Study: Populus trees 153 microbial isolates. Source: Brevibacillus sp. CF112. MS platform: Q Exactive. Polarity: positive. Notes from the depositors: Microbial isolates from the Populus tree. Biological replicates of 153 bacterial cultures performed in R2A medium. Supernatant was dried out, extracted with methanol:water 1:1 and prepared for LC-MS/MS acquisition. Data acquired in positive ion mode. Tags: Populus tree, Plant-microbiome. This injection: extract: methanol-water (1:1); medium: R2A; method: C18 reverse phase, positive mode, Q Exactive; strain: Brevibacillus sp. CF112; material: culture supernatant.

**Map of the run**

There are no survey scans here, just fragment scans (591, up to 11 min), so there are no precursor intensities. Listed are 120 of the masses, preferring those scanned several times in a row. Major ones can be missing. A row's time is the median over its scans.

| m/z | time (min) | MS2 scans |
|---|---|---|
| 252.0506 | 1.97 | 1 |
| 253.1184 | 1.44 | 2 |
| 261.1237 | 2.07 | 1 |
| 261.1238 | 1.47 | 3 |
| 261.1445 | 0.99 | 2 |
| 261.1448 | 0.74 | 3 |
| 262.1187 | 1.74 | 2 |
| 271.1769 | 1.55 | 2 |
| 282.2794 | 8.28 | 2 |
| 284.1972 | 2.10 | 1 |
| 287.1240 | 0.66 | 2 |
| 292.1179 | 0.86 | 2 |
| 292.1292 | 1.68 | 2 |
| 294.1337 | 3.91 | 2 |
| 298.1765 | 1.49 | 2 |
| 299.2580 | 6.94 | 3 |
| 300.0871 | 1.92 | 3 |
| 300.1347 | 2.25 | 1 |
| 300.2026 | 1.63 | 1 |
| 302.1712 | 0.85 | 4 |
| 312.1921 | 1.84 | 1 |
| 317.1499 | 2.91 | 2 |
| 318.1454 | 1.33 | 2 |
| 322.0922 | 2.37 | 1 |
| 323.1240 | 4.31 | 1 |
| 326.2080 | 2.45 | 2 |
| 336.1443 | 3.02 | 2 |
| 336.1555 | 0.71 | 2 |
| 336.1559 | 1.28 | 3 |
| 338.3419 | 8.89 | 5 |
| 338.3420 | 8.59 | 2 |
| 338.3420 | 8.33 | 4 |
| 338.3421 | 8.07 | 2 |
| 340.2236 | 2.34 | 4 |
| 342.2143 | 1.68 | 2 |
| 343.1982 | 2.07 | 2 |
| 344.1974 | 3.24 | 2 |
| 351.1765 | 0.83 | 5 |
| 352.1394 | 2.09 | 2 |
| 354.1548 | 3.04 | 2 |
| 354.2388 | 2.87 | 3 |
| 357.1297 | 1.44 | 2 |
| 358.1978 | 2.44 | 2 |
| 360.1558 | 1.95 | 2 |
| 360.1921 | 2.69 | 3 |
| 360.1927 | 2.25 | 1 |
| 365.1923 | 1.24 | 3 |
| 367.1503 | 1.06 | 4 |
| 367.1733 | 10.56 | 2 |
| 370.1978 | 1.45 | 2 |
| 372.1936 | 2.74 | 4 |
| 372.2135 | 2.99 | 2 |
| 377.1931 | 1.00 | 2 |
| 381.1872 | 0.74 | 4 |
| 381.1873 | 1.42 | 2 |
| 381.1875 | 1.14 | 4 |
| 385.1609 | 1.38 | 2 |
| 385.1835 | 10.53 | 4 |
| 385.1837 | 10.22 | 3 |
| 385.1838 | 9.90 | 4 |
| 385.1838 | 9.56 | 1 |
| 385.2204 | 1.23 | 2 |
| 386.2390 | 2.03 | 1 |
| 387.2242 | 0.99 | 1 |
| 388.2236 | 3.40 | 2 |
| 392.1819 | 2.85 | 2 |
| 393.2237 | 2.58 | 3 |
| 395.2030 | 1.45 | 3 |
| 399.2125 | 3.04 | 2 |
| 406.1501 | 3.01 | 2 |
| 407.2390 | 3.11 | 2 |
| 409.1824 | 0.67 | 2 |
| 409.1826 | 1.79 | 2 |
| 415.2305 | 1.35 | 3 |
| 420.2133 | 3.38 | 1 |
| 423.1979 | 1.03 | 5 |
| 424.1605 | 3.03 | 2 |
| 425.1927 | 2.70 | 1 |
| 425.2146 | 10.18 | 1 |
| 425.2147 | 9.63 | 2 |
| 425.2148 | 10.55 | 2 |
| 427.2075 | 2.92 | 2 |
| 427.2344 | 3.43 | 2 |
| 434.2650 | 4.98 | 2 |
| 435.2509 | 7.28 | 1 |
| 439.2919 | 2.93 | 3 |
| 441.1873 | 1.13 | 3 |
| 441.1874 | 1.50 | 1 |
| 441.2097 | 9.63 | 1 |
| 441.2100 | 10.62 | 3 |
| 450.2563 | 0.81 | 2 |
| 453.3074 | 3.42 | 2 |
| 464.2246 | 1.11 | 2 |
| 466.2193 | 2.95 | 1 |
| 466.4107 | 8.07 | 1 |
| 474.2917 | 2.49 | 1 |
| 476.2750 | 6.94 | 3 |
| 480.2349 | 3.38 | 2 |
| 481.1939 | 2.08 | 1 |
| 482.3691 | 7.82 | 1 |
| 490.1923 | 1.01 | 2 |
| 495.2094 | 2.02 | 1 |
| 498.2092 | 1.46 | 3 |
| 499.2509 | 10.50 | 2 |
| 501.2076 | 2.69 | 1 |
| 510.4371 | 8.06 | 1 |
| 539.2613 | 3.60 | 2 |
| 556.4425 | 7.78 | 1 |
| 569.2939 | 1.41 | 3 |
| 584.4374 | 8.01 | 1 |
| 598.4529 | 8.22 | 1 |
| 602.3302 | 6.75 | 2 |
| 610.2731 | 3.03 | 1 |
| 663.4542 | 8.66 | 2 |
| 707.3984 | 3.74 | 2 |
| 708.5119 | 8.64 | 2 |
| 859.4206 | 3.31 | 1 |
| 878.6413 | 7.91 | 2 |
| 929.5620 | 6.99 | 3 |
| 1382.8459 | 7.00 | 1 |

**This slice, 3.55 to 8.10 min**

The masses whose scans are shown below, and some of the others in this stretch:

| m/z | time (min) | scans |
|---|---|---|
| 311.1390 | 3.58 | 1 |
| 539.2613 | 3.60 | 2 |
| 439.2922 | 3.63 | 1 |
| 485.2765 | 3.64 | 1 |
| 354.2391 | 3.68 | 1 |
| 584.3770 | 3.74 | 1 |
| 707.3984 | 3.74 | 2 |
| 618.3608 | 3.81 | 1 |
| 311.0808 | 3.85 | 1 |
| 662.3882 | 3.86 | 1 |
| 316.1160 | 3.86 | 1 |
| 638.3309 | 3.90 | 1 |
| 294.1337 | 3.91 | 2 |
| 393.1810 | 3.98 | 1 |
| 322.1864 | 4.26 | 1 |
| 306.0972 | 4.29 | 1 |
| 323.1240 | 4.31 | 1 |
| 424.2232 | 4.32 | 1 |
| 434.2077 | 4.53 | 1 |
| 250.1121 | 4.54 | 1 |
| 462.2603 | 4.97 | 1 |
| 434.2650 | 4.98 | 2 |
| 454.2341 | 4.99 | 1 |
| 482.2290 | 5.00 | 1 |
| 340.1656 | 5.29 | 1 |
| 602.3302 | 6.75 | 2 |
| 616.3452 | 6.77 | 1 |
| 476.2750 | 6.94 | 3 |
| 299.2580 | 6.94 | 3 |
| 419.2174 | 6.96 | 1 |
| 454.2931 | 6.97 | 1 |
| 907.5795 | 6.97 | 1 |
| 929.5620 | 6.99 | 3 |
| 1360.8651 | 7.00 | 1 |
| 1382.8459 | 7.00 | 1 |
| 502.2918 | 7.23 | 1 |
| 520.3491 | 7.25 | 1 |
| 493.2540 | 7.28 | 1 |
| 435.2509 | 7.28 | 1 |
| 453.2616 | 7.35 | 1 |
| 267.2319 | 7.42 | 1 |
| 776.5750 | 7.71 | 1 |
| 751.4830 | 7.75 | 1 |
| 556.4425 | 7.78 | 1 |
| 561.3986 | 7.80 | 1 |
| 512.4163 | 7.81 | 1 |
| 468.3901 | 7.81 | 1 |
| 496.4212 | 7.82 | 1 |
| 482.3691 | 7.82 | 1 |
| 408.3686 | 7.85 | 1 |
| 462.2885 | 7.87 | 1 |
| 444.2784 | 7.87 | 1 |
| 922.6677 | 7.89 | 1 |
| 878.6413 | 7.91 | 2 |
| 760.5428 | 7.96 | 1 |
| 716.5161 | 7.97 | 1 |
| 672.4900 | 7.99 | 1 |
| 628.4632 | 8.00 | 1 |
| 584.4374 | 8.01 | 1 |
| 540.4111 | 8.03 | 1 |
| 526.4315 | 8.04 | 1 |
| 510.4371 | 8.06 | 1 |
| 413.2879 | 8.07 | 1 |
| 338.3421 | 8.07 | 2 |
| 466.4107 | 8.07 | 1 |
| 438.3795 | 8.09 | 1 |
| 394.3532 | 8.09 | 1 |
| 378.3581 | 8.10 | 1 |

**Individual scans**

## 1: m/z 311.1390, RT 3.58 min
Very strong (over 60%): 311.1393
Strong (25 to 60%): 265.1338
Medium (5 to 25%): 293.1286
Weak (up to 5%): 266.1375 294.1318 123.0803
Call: C18H19N2O3+; most likely C18H18N2O3 as [M+H]+. No structure assigned.
Assigned peaks: 311.1393: C18H19N2O3+ precursor; 293.1286: C18H17N2O2+; 265.1338: C17H17N2O+

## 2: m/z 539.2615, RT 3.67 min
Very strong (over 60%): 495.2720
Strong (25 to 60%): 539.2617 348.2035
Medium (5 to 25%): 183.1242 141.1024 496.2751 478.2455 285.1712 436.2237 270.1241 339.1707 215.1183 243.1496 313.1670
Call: C27H35N6O6+; most likely C27H34N6O6 as [M+H]+. No structure assigned. Class: Carboxylic acids and derivatives.
Assigned peaks: 539.2617: C27H35N6O6+ precursor; 495.2720: C26H35N6O4+; 478.2455: C26H32N5O4+; 436.2237: C25H30N3O4+; 348.2035: C17H26N5O3+; 339.1707: C20H23N2O3+; 313.1670: C17H21N4O2+; 285.1712: C16H21N4O+; 270.1241: C15H16N3O2+; 243.1496: C15H19N2O+; 215.1183: C13H15N2O+; 183.1242: C8H15N4O+; 141.1024: C7H13N2O+

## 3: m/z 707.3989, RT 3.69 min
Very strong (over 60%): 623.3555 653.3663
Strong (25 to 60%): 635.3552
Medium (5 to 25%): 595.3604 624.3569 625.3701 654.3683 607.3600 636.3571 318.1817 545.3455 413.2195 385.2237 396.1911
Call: Ion formula probably C36H60NaO12+.
Assigned peaks: 545.3455: C30H50NaO7+; 385.2237: C20H33O7+

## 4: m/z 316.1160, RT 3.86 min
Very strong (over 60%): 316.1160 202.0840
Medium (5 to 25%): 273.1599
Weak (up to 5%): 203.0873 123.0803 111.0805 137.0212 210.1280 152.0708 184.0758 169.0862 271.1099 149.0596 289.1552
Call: C15H19NNaO5+; most likely C15H19NO5 as [M+Na]+. No structure assigned.
Assigned peaks: 316.1160: C15H19NNaO5+ precursor; 202.0840: C10H13NNaO2+; 137.0212: C5H6NaO3+; 123.0803: C8H11O+; 111.0805: C7H11O+

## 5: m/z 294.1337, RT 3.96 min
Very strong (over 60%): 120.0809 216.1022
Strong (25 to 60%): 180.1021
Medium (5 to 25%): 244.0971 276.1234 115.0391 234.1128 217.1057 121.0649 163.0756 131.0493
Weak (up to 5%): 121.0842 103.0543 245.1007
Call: Elutes with scan 4, and the two masses fit one molecule, C15H19NO5, as [M+Na]+ there and [M+H]+ here. That would make the ion C15H20NO5+.
Possible structures for C15H19NO5 [M+H]+ (probability): COC(=O)C(Cc1ccccc1)NC(=O)CC(C)C(=O)O (0.06); COC(=O)C(Cc1ccccc1)NC(=O)CCCC(=O)O (0.05); COC(=O)C(Cc1ccccc1)NC(=O)C(C)CC(=O)O (0.05); something else (0.84)
Assigned peaks: 276.1234: C15H18NO4+; 244.0971: C14H14NO3+; 234.1128: C13H16NO3+; 216.1022: C13H14NO2+; 180.1021: C10H14NO2+; 163.0756: C10H11O2+; 131.0493: C9H7O+; 121.0649: C8H9O+; 115.0391: C5H7O3+

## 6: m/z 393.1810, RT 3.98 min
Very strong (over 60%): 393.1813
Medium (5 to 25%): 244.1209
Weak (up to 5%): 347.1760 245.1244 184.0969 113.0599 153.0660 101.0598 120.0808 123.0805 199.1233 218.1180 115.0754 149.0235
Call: Ion formula probably C23H25N2O4+.
Assigned peaks: 393.1813: C23H25N2O4+ precursor; 347.1760: C22H23N2O2+; 244.1209: C14H16N2O2+•; 199.1233: C13H15N2+; 184.0969: C9H14NO3+; 153.0660: C7H9N2O2+; 123.0805: C8H11O+; 113.0599: C6H9O2+; 101.0598: C5H9O2+

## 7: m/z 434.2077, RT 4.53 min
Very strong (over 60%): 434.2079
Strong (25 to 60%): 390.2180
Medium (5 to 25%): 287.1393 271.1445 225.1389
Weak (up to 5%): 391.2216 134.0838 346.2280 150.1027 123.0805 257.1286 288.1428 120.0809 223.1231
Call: C25H28N3O4+; most likely C25H27N3O4 as [M+H]+. No structure assigned.
Assigned peaks: 434.2079: C25H28N3O4+ precursor; 390.2180: C24H28N3O2+; 346.2280: C23H28N3+; 287.1393: C16H19N2O3+; 271.1445: C16H19N2O2+; 257.1286: C15H17N2O2+; 225.1389: C15H17N2+; 223.1231: C15H15N2+; 150.1027: C8H12N3+; 123.0805: C8H11O+

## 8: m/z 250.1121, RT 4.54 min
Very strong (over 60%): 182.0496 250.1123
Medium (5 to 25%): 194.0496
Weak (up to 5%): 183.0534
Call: [M+H]+ of C11H15N5S; best candidate, uncertain: N-(3-methylbut-2-enyl)-2-methylsulfanyl-7H-purin-6-amine, CSc1nc(NCC=C(C)C)c2[nH]cnc2n1.
Possible structures for C11H15N5S [M+H]+ (probability): N-(3-methylbut-2-enyl)-2-methylsulfanyl-7H-purin-6-amine, CSc1nc(NCC=C(C)C)c2[nH]cnc2n1 (0.61); something else (0.39)
Assigned peaks: 250.1123: C11H16N5S+ precursor; 194.0496: C7H8N5S+; 182.0496: C6H8N5S+

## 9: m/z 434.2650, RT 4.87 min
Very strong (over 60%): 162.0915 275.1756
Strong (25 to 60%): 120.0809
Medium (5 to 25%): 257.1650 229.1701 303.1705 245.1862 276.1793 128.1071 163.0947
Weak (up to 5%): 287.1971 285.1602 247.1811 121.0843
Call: C23H36N3O5+; most likely C23H35N3O5 as [M+H]+. No structure assigned.
Assigned peaks: 303.1705: C17H23N2O3+; 287.1971: C14H27N2O4+; 285.1602: C17H21N2O2+; 275.1756: C16H23N2O2+; 257.1650: C16H21N2O+; 245.1862: C12H25N2O3+; 229.1701: C15H21N2+; 162.0915: C10H12NO+; 128.1071: C7H14NO+

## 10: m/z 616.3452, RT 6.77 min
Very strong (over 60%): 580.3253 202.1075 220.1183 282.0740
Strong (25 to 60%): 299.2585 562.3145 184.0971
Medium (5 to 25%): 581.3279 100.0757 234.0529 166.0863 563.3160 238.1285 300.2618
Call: Neutral losses: 2 H2O to 580.3253, 3 H2O to 562.3145. Small ions: 100.0757 C5H10NO+.

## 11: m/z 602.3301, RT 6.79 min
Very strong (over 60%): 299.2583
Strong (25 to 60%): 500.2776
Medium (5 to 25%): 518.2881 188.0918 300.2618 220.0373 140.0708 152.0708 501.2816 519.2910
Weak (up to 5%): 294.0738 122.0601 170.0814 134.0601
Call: Small ions: 152.0708 C8H10NO2+, 140.0708 C7H10NO2+.

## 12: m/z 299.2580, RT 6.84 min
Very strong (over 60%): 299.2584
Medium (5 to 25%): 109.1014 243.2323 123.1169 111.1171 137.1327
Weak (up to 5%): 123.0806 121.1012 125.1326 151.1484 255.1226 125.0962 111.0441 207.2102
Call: Ion formula C18H35O3+; adduct and structure open.
Assigned peaks: 299.2584: C18H35O3+ precursor; 243.2323: C15H31O2+; 207.2102: C15H27+; 151.1484: C11H19+; 137.1327: C10H17+; 125.1326: C9H17+; 125.0962: C8H13O+; 123.1169: C9H15+; 123.0806: C8H11O+; 121.1012: C9H13+; 111.1171: C8H15+; 111.0441: C6H7O2+; 109.1014: C8H13+

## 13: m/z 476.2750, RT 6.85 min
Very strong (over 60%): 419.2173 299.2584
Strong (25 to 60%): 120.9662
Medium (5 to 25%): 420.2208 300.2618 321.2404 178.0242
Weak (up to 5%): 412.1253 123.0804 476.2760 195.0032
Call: C21H44NNaO7P+; most likely C21H44NO7P as [M+Na]+. No structure assigned. Class: Glycerophospholipids.
Possible structures for C21H44NO7P [M+Na]+ (probability): CCC(C)CCCCCCCCCCC(=O)OCC(O)COP(=O)(O)OCCNC (0.29); CCCCCCCCCCCCCCC(=O)OCC(O)COP(=O)(O)OCCNC (in silico) (0.13); something else (0.58)
Assigned peaks: 476.2760: C21H44NNaO7P+ precursor; 419.2173: C18H37NaO7P+; 321.2404: C18H34NaO3+; 299.2584: C18H35O3+; 178.0242: C3H10NNaO4P+

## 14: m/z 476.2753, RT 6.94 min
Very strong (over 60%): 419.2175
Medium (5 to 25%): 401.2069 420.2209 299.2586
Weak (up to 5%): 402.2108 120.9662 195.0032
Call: C21H44NNaO7P+; most likely C21H44NO7P as [M+Na]+. No structure assigned. Class: Glycerophospholipids.
Possible structures for C21H44NO7P [M+Na]+ (probability): CCC(C)CCCCCCCCCCC(=O)OCC(O)COP(=O)(O)OCCNC (0.30); CCCCCCCCCCCCCCC(=O)OCC(O)COP(=O)(O)OCCNC (in silico) (0.14); something else (0.56)
Assigned peaks: 419.2175: C18H37NaO7P+; 401.2069: C18H35NaO6P+; 299.2586: C18H35O3+

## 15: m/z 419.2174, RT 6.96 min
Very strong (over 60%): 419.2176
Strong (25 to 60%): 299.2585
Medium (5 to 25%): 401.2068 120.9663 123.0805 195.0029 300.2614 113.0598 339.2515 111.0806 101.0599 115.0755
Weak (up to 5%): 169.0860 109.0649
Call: Ion formula C18H37NaO7P+; adduct and structure open.

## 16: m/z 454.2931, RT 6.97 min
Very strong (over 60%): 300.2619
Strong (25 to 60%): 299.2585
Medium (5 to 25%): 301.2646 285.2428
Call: Elutes with scan 13, and together they fit one molecule, C21H44NO7P, as [M+Na]+ there and [M+H]+ here. That would make the ion C21H45NO7P+.

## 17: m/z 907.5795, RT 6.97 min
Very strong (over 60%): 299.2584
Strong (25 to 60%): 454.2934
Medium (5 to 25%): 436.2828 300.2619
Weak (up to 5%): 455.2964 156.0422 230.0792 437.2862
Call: Elutes with scan 13, and the two masses fit one molecule, C21H44NO7P, as [M+Na]+ there and [2M+H]+ here. The ion is then C42H89N2O14P2+.
Possible structures for C21H44NO7P [2M+H]+ (probability): CCCCCCCCCCCCCCC(=O)OCC(O)COP(=O)(O)OCCNC (in silico) (0.17); CCC(C)CCCCCCCCCCC(=O)OCC(O)COP(=O)(O)OCCNC (0.14); something else (0.69)
Assigned peaks: 454.2934: C21H45NO7P+; 436.2828: C21H43NO6P+; 299.2584: C18H35O3+

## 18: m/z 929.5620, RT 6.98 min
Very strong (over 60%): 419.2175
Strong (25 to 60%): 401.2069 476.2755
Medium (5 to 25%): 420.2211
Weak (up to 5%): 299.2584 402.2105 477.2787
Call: Comes out with scan 13, and together they fit one molecule, C21H44NO7P, as [M+Na]+ there and [2M+Na]+ here. Tentatively the lipid PE O-16:0 (C21H44NO7P, [2M+Na]+). Another ion of the same compound would help confirm this.
Assigned peaks: 476.2755: C21H44NNaO7P+

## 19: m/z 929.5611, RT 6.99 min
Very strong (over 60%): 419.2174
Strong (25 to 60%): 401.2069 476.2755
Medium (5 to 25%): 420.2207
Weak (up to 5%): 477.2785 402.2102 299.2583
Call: Appears at about the same time as scan 13, and the two masses fit one molecule, C21H44NO7P, as [M+Na]+ there and [2M+Na]+ here. That would make the ion C42H88N2NaO14P2+.
Assigned peaks: 476.2755: C21H44NNaO7P+

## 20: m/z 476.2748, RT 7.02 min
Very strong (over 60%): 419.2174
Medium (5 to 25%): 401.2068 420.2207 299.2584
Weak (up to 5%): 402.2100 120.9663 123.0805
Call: Appears at about the same time as scan 18, and together they fit one molecule, C21H44NO7P, as [2M+Na]+ there and [M+Na]+ here. So this ion is probably C21H44NNaO7P+.
Possible structures for C21H44NO7P [M+Na]+ (probability): CCC(C)CCCCCCCCCCC(=O)OCC(O)COP(=O)(O)OCCNC (0.30); CCCCCCCCCCCCCCC(=O)OCC(O)COP(=O)(O)OCCNC (in silico) (0.14); something else (0.56)
Assigned peaks: 419.2174: C18H37NaO7P+; 401.2068: C18H35NaO6P+; 299.2584: C18H35O3+

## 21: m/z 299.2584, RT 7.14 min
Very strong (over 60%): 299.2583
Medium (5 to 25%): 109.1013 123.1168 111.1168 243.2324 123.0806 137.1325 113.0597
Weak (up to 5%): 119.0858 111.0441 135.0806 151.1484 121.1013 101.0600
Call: Ion formula C18H35O3+; adduct and structure open.
Assigned peaks: 299.2583: C18H35O3+ precursor; 243.2324: C15H31O2+; 151.1484: C11H19+; 137.1325: C10H17+; 135.0806: C9H11O+; 123.1168: C9H15+; 123.0806: C8H11O+; 121.1013: C9H13+; 119.0858: C9H11+; 113.0597: C6H9O2+; 111.1168: C8H15+; 111.0441: C6H7O2+; 109.1013: C8H13+; 101.0600: C5H9O2+

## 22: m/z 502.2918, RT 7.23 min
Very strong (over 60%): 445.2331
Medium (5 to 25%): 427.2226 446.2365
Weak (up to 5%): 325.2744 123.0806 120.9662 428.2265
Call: C23H46NNaO7P+; most likely C23H46NO7P as [M+Na]+. No structure assigned. Class: Glycerophospholipids.
Possible structures for C23H46NO7P [M+Na]+ (probability): CCCCCCCC=CCCCCCCCC(=O)OCC(O)COP(=O)(O)OCCNC (in silico) (0.12); CCCCCCC1CC1CCCCCCCC(=O)OCC(O)COP(=O)(O)OCCNC (in silico) (0.05); something else (0.83)
Assigned peaks: 445.2331: C20H39NaO7P+; 427.2226: C20H37NaO6P+; 325.2744: C20H37O3+; 123.0806: C8H11O+

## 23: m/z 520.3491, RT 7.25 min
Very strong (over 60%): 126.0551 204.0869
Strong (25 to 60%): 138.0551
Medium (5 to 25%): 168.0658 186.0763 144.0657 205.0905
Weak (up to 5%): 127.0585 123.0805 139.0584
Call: Small ions: 168.0658 C8H10NO3+, 144.0657 C6H10NO3+, 138.0551 C7H8NO2+, 126.0551 C6H8NO2+.

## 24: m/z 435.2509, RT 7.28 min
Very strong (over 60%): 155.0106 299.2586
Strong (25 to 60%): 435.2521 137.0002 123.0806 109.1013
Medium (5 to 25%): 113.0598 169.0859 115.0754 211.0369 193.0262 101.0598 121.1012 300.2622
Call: Ion formula probably C21H40O7P+. Another ion of the same compound would help confirm this.
Assigned peaks: 435.2521: C21H40O7P+ precursor; 299.2586: C18H35O3+; 211.0369: C6H12O6P+; 193.0262: C6H10O5P+; 169.0859: C9H13O3+; 155.0106: C3H8O5P+; 137.0002: C3H6O4P+; 123.0806: C8H11O+; 121.1012: C9H13+; 115.0754: C6H11O2+; 113.0598: C6H9O2+; 109.1013: C8H13+; 101.0598: C5H9O2+

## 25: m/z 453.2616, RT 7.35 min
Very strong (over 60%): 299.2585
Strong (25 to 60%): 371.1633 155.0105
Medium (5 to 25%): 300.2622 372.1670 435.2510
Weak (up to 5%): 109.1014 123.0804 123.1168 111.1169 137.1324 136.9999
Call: Tentatively the lipid LPG 15:0 (C21H43O9P, [M+H-H2O]+).
Assigned peaks: 435.2510: C21H40O7P+; 299.2585: C18H35O3+; 155.0105: C3H8O5P+

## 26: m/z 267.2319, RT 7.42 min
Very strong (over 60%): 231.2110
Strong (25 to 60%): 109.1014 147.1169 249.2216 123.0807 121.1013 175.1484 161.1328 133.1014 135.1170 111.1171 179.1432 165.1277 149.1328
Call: Ion formula C17H31O2+; adduct and structure open.
Assigned peaks: 249.2216: C17H29O+; 231.2110: C17H27+; 179.1432: C12H19O+; 165.1277: C11H17O+; 149.1328: C11H17+; 135.1170: C10H15+; 133.1014: C10H13+; 123.0807: C8H11O+; 121.1013: C9H13+; 111.1171: C8H15+; 109.1014: C8H13+

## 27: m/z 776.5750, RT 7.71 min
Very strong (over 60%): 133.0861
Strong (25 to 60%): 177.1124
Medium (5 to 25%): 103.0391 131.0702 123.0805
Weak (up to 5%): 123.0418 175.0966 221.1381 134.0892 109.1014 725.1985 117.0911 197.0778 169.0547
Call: Ion formula probably C38H82NO14+.
Possible structures for C38H78O14 [M+NH4]+ (probability): CCCCCCCCCCCCOCCOCCOCCOCCOCCOCCOCCOCCOCCOCCOCCOCCOCCO (0.33); something else (0.67)
Assigned peaks: 177.1124: C8H17O4+; 175.0966: C8H15O4+; 133.0861: C6H13O3+; 131.0702: C6H11O3+; 123.0805: C8H11O+; 103.0391: C4H7O3+

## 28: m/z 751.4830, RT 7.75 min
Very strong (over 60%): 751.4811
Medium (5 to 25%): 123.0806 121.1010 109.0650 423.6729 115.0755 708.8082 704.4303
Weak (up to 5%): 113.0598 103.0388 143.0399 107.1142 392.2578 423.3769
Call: Ion formula C36H72NaO14+; adduct and structure open. Another ion of the same compound would help confirm this.

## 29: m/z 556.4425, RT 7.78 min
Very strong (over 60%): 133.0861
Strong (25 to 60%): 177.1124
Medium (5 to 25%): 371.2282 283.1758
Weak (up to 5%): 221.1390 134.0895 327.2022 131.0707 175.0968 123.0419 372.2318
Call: [M+NH4]+ of C28H58O9; a weak lead is Octaethylene glycol monododecyl ether, CCCCCCCCCCCCOCCOCCOCCOCCOCCOCCOCCOCCO or something close to it. Class: Organooxygen compounds.
Assigned peaks: 371.2282: C16H35O9+; 283.1758: C12H27O7+; 221.1390: C10H21O5+; 177.1124: C8H17O4+; 133.0861: C6H13O3+

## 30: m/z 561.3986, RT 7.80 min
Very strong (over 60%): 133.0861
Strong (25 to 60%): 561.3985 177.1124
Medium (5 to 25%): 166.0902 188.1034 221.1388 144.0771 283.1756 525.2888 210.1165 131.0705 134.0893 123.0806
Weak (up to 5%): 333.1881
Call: Elutes with scan 29, and the two masses fit one molecule, C28H58O9, as [M+NH4]+ there and [M+Na]+ here. That would make the ion C28H58NaO9+.
Possible structures for C28H58O9 [M+Na]+ (probability): Octaethylene glycol monododecyl ether, CCCCCCCCCCCCOCCOCCOCCOCCOCCOCCOCCOCCO (0.50); something else (0.50)
Assigned peaks: 561.3985: C28H58NaO9+ precursor; 333.1881: C14H30NaO7+; 283.1756: C12H27O7+; 221.1388: C10H21O5+; 177.1124: C8H17O4+; 133.0861: C6H13O3+; 131.0705: C6H11O3+; 123.0806: C8H11O+

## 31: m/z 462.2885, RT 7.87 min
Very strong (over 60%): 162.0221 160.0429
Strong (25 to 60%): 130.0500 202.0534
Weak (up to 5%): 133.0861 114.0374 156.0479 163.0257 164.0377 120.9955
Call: Formula candidates: C23H44NO6S+, score 0.86. The first would be C23H43NO6S as [M+H]+. Under C23H44NO6S+: fragment formulas: 202.0534 C8H12NO3S+, 162.0221 C5H8NO3S+, 160.0429 C6H10NO2S+, 130.0500 C5H8NO3+.

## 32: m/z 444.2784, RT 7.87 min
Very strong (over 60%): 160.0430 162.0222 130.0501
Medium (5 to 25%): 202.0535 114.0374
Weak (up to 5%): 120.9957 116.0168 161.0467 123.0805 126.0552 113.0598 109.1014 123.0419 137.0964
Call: Formula candidates: C23H42NO5S+, score 0.89. Under C23H42NO5S+: peaks explained: 202.0535 C8H12NO3S+, 162.0222 C5H8NO3S+, 160.0430 C6H10NO2S+, 130.0501 C5H8NO3+, 120.9957 C3H5O3S+, 114.0374 C5H8NS+.

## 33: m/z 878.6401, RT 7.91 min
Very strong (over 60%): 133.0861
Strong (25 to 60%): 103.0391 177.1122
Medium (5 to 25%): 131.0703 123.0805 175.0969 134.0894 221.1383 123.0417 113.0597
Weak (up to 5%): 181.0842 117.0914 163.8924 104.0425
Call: Ion formula probably C43H92NO16+.
Possible structures for C43H88O16 [M+NH4]+ (probability): CCCCCCCCCCCCCOCCOCCOCCOCCOCCOCCOCCOCCOCCOCCOCCOCCOCCOCCOCCO (0.42); something else (0.58)
Assigned peaks: 221.1383: C10H21O5+; 177.1122: C8H17O4+; 175.0969: C8H15O4+; 133.0861: C6H13O3+; 131.0703: C6H11O3+; 123.0805: C8H11O+; 117.0914: C6H13O2+; 113.0597: C6H9O2+; 103.0391: C4H7O3+

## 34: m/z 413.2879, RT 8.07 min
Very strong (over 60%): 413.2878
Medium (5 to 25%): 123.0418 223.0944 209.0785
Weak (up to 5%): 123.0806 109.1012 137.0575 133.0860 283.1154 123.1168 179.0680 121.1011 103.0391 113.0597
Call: Ion formula probably C21H42NaO6+.
Possible structures for C21H42O6 [M+Na]+ (probability): 2-(hydroxymethyl)-6-pentadecoxyoxane-3,4,5-triol, CCCCCCCCCCCCCCCOC1OC(CO)C(O)C(O)C1O (0.45); something else (0.55)
Assigned peaks: 413.2878: C21H42NaO6+ precursor; 137.0575: C6H10NaO2+; 123.1168: C9H15+; 123.0806: C8H11O+; 123.0418: C5H8NaO2+; 121.1011: C9H13+; 113.0597: C6H9O2+; 109.1012: C8H13+; 103.0391: C4H7O3+

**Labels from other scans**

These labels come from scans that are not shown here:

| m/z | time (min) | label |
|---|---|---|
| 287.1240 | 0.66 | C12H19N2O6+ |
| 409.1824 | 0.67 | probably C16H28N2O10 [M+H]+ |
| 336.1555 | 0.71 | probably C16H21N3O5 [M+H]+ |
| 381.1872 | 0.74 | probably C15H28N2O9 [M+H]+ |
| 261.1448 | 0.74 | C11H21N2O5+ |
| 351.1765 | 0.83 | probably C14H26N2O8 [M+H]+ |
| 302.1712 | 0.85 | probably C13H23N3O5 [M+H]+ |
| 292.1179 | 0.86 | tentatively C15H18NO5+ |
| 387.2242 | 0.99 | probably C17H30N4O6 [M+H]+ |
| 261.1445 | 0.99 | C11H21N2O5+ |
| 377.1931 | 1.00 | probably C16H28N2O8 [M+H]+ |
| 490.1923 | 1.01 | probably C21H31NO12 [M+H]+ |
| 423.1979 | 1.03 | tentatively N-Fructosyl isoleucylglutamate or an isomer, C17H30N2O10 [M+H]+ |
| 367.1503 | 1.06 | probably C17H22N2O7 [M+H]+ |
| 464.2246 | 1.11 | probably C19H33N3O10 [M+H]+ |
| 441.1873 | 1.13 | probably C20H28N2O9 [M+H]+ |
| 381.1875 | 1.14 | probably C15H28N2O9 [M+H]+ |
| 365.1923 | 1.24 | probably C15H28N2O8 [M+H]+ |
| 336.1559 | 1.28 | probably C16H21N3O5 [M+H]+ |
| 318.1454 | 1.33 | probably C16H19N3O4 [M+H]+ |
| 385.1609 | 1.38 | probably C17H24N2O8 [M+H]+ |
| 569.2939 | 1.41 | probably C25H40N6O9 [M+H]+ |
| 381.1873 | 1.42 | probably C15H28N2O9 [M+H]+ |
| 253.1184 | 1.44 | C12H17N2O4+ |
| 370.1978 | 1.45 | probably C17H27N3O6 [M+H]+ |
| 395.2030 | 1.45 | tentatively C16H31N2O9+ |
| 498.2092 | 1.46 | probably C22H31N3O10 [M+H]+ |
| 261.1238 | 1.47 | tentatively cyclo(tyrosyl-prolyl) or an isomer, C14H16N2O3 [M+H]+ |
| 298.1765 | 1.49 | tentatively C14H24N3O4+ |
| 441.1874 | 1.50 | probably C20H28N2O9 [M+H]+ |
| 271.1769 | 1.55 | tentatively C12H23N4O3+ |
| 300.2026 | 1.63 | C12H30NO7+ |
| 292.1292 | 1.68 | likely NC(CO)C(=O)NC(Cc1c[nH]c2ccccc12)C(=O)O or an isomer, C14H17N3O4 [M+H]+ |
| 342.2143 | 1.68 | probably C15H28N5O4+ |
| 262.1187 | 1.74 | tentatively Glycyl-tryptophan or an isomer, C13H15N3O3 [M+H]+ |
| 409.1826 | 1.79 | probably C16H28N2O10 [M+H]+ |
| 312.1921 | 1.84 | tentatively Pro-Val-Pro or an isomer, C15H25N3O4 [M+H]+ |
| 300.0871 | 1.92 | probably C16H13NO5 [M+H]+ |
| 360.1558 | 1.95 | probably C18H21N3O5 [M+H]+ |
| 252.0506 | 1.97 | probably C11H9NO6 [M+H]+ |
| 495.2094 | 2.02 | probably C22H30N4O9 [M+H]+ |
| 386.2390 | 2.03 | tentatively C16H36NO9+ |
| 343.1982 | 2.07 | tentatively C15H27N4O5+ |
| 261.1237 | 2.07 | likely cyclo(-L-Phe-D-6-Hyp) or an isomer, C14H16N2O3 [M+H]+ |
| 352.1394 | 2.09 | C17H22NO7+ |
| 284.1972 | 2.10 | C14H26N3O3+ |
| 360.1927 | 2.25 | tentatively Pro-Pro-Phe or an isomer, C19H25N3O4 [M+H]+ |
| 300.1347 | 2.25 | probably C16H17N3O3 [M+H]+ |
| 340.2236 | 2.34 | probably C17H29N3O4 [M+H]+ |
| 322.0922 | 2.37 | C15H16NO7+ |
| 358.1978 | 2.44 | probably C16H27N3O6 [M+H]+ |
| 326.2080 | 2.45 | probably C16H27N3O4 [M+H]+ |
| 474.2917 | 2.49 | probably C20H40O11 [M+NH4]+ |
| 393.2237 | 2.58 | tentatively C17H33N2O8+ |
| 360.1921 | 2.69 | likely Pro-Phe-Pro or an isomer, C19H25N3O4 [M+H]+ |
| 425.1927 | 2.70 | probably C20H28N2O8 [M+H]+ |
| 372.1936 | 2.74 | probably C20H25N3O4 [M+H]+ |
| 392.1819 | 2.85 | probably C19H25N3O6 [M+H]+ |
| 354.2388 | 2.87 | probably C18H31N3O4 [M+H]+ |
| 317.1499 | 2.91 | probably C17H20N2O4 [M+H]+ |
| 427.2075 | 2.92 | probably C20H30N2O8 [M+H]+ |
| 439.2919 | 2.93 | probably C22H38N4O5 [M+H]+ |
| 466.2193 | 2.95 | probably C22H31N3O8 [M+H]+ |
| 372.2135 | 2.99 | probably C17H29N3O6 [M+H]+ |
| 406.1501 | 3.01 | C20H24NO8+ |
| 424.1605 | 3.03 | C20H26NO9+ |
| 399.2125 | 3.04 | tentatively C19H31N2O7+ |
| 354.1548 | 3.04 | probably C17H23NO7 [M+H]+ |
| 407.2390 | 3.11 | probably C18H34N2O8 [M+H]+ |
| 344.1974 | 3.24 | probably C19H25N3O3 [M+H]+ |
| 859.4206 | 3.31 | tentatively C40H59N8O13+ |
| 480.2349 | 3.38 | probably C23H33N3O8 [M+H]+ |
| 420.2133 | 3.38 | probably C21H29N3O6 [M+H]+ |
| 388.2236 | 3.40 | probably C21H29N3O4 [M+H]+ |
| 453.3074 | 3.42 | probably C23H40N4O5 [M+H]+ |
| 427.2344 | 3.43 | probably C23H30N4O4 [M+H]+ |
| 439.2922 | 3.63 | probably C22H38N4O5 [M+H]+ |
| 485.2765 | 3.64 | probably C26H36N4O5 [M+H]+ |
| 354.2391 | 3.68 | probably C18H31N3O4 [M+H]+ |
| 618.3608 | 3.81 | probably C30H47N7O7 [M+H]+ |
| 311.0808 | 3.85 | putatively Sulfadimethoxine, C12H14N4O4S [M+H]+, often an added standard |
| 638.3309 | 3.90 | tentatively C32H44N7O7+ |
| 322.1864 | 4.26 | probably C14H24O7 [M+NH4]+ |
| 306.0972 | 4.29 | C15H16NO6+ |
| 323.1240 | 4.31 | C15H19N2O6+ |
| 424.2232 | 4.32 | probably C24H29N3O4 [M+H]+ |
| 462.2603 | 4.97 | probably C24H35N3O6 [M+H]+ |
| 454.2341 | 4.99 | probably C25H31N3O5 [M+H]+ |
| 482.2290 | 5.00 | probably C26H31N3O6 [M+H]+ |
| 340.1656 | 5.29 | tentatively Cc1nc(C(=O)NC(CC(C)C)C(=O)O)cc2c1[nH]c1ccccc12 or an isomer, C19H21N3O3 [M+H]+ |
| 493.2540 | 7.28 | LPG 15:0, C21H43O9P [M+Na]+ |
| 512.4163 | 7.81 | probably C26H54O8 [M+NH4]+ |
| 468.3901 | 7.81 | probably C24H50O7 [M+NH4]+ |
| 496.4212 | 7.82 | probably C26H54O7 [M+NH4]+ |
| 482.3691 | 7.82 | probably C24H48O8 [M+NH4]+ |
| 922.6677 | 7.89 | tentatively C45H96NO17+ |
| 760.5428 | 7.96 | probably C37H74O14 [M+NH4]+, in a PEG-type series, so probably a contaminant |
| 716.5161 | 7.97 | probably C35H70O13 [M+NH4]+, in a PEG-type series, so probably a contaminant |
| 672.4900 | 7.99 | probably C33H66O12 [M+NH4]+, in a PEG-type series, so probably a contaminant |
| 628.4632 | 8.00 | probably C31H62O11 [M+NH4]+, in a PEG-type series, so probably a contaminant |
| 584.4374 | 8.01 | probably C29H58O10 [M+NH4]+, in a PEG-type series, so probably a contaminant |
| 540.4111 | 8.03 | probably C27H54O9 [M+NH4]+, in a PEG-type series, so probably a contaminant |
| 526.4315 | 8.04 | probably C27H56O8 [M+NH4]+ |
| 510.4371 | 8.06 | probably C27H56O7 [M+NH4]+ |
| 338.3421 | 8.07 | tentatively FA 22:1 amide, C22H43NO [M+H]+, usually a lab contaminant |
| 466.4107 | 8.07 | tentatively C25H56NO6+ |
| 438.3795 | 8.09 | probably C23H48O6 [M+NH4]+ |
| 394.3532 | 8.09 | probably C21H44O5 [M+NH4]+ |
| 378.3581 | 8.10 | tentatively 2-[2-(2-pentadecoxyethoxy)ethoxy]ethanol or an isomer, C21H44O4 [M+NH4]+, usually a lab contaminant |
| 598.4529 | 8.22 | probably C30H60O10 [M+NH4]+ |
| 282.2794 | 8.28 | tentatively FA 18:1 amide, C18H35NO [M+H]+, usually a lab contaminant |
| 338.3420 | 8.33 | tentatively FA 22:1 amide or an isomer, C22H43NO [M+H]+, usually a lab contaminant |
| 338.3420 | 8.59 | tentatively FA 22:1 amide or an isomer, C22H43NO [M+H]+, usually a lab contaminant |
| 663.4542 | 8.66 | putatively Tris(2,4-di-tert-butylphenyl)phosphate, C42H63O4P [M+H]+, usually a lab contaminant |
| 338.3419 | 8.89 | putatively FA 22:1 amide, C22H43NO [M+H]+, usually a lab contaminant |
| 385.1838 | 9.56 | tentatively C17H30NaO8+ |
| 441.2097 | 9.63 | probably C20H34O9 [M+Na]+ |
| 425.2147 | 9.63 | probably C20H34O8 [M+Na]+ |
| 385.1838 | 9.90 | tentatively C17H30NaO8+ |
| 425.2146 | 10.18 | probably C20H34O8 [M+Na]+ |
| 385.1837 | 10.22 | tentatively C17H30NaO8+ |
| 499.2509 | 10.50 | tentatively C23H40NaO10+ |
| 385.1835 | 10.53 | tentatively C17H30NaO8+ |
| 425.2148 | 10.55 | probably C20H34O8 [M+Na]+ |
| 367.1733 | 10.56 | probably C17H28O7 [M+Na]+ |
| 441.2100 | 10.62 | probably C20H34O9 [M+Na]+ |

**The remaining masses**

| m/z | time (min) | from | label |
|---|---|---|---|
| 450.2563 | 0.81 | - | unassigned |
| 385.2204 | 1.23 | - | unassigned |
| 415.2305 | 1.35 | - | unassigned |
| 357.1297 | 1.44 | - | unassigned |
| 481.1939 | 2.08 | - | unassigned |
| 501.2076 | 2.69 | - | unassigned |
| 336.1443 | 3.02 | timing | probably [M+H-H2O]+ of the molecule that gives 354.1548 (C17H23NO7) |
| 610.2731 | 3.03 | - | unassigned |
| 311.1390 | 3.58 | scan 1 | probably C18H18N2O3 [M+H]+ |
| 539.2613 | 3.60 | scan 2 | probably C27H34N6O6 [M+H]+ |
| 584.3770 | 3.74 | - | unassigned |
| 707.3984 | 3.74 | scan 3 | tentatively C36H60NaO12+ |
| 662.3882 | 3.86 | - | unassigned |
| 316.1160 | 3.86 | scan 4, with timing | probably [M+Na]+ of the molecule that gives 294.1337 (C15H19NO5) |
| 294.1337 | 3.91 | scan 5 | probably C15H19NO5 [M+H]+ |
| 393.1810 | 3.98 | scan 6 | tentatively C23H25N2O4+ |
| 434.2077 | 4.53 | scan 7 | probably C25H27N3O4 [M+H]+ |
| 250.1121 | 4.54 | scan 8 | tentatively N-(3-methylbut-2-enyl)-2-methylsulfanyl-7H-purin-6-amine, C11H15N5S [M+H]+ |
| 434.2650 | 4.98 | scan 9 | probably C23H35N3O5 [M+H]+ |
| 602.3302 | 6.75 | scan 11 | unassigned |
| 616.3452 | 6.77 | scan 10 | unassigned |
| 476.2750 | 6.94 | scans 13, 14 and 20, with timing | probably [M+Na]+ of the molecule that gives 929.5620 (tentatively PE O-16:0) |
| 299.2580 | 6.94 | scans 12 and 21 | C18H35O3+ |
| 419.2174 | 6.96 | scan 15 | probably C18H37NaO7P+ |
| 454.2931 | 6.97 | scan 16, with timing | probably [M+H]+ of the molecule that gives 929.5620 (tentatively PE O-16:0) |
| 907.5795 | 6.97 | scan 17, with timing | probably [2M+H]+ of the molecule that gives 929.5620 (tentatively PE O-16:0) |
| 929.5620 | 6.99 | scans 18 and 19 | tentatively PE O-16:0, C21H44NO7P [2M+Na]+ |
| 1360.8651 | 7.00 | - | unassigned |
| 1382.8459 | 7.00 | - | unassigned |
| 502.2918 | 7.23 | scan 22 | probably C23H46NO7P [M+Na]+ |
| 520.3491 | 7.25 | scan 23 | unassigned |
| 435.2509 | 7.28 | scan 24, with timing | probably [M+H-2H2O]+ of the molecule that gives 453.2616 (tentatively LPG 15:0) |
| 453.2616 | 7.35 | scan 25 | tentatively LPG 15:0, C21H43O9P [M+H-H2O]+ |
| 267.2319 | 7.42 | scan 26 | C17H31O2+ |
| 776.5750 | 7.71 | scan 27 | tentatively C38H82NO14+ |
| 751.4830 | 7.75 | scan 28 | probably C36H72NaO14+ |
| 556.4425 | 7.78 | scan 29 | tentatively Octaethylene glycol monododecyl ether or an isomer, C28H58O9 [M+NH4]+, usually a lab contaminant |
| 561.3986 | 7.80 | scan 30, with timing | probably [M+Na]+ of the molecule that gives 556.4425 (tentatively Octaethylene glycol monododecyl ether or an isomer), usually a lab contaminant |
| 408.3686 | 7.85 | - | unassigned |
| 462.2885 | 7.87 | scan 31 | unassigned |
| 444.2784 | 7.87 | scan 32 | unassigned |
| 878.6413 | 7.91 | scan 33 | tentatively C43H92NO16+ |
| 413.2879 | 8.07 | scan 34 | tentatively C21H42NaO6+ |
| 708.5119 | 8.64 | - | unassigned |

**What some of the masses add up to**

- At 3.04 min, 2 masses probably come from one molecule, C17H23NO7: 354.1548 [M+H]+ and 336.1443 [M+H-H2O]+.
- At 3.91 min, 2 masses probably come from one molecule, C15H19NO5: 294.1337 [M+H]+ and 316.1160 [M+Na]+.
- At 6.99 min, 4 masses probably come from one molecule, tentatively PE O-16:0 (C21H44NO7P): 929.5620 [2M+Na]+, 454.2931 [M+H]+, 476.2750 [M+Na]+ and 907.5795 [2M+H]+.
- At 7.35 min, 2 masses probably come from one molecule, tentatively LPG 15:0 (C21H43O9P): 453.2616 [M+H-H2O]+ and 435.2509 [M+H-2H2O]+.
- At 7.78 min, 2 masses probably come from one molecule, tentatively Octaethylene glycol monododecyl ether or an isomer (C28H58O9), usually a lab contaminant: 556.4425 [M+NH4]+ and 561.3986 [M+Na]+.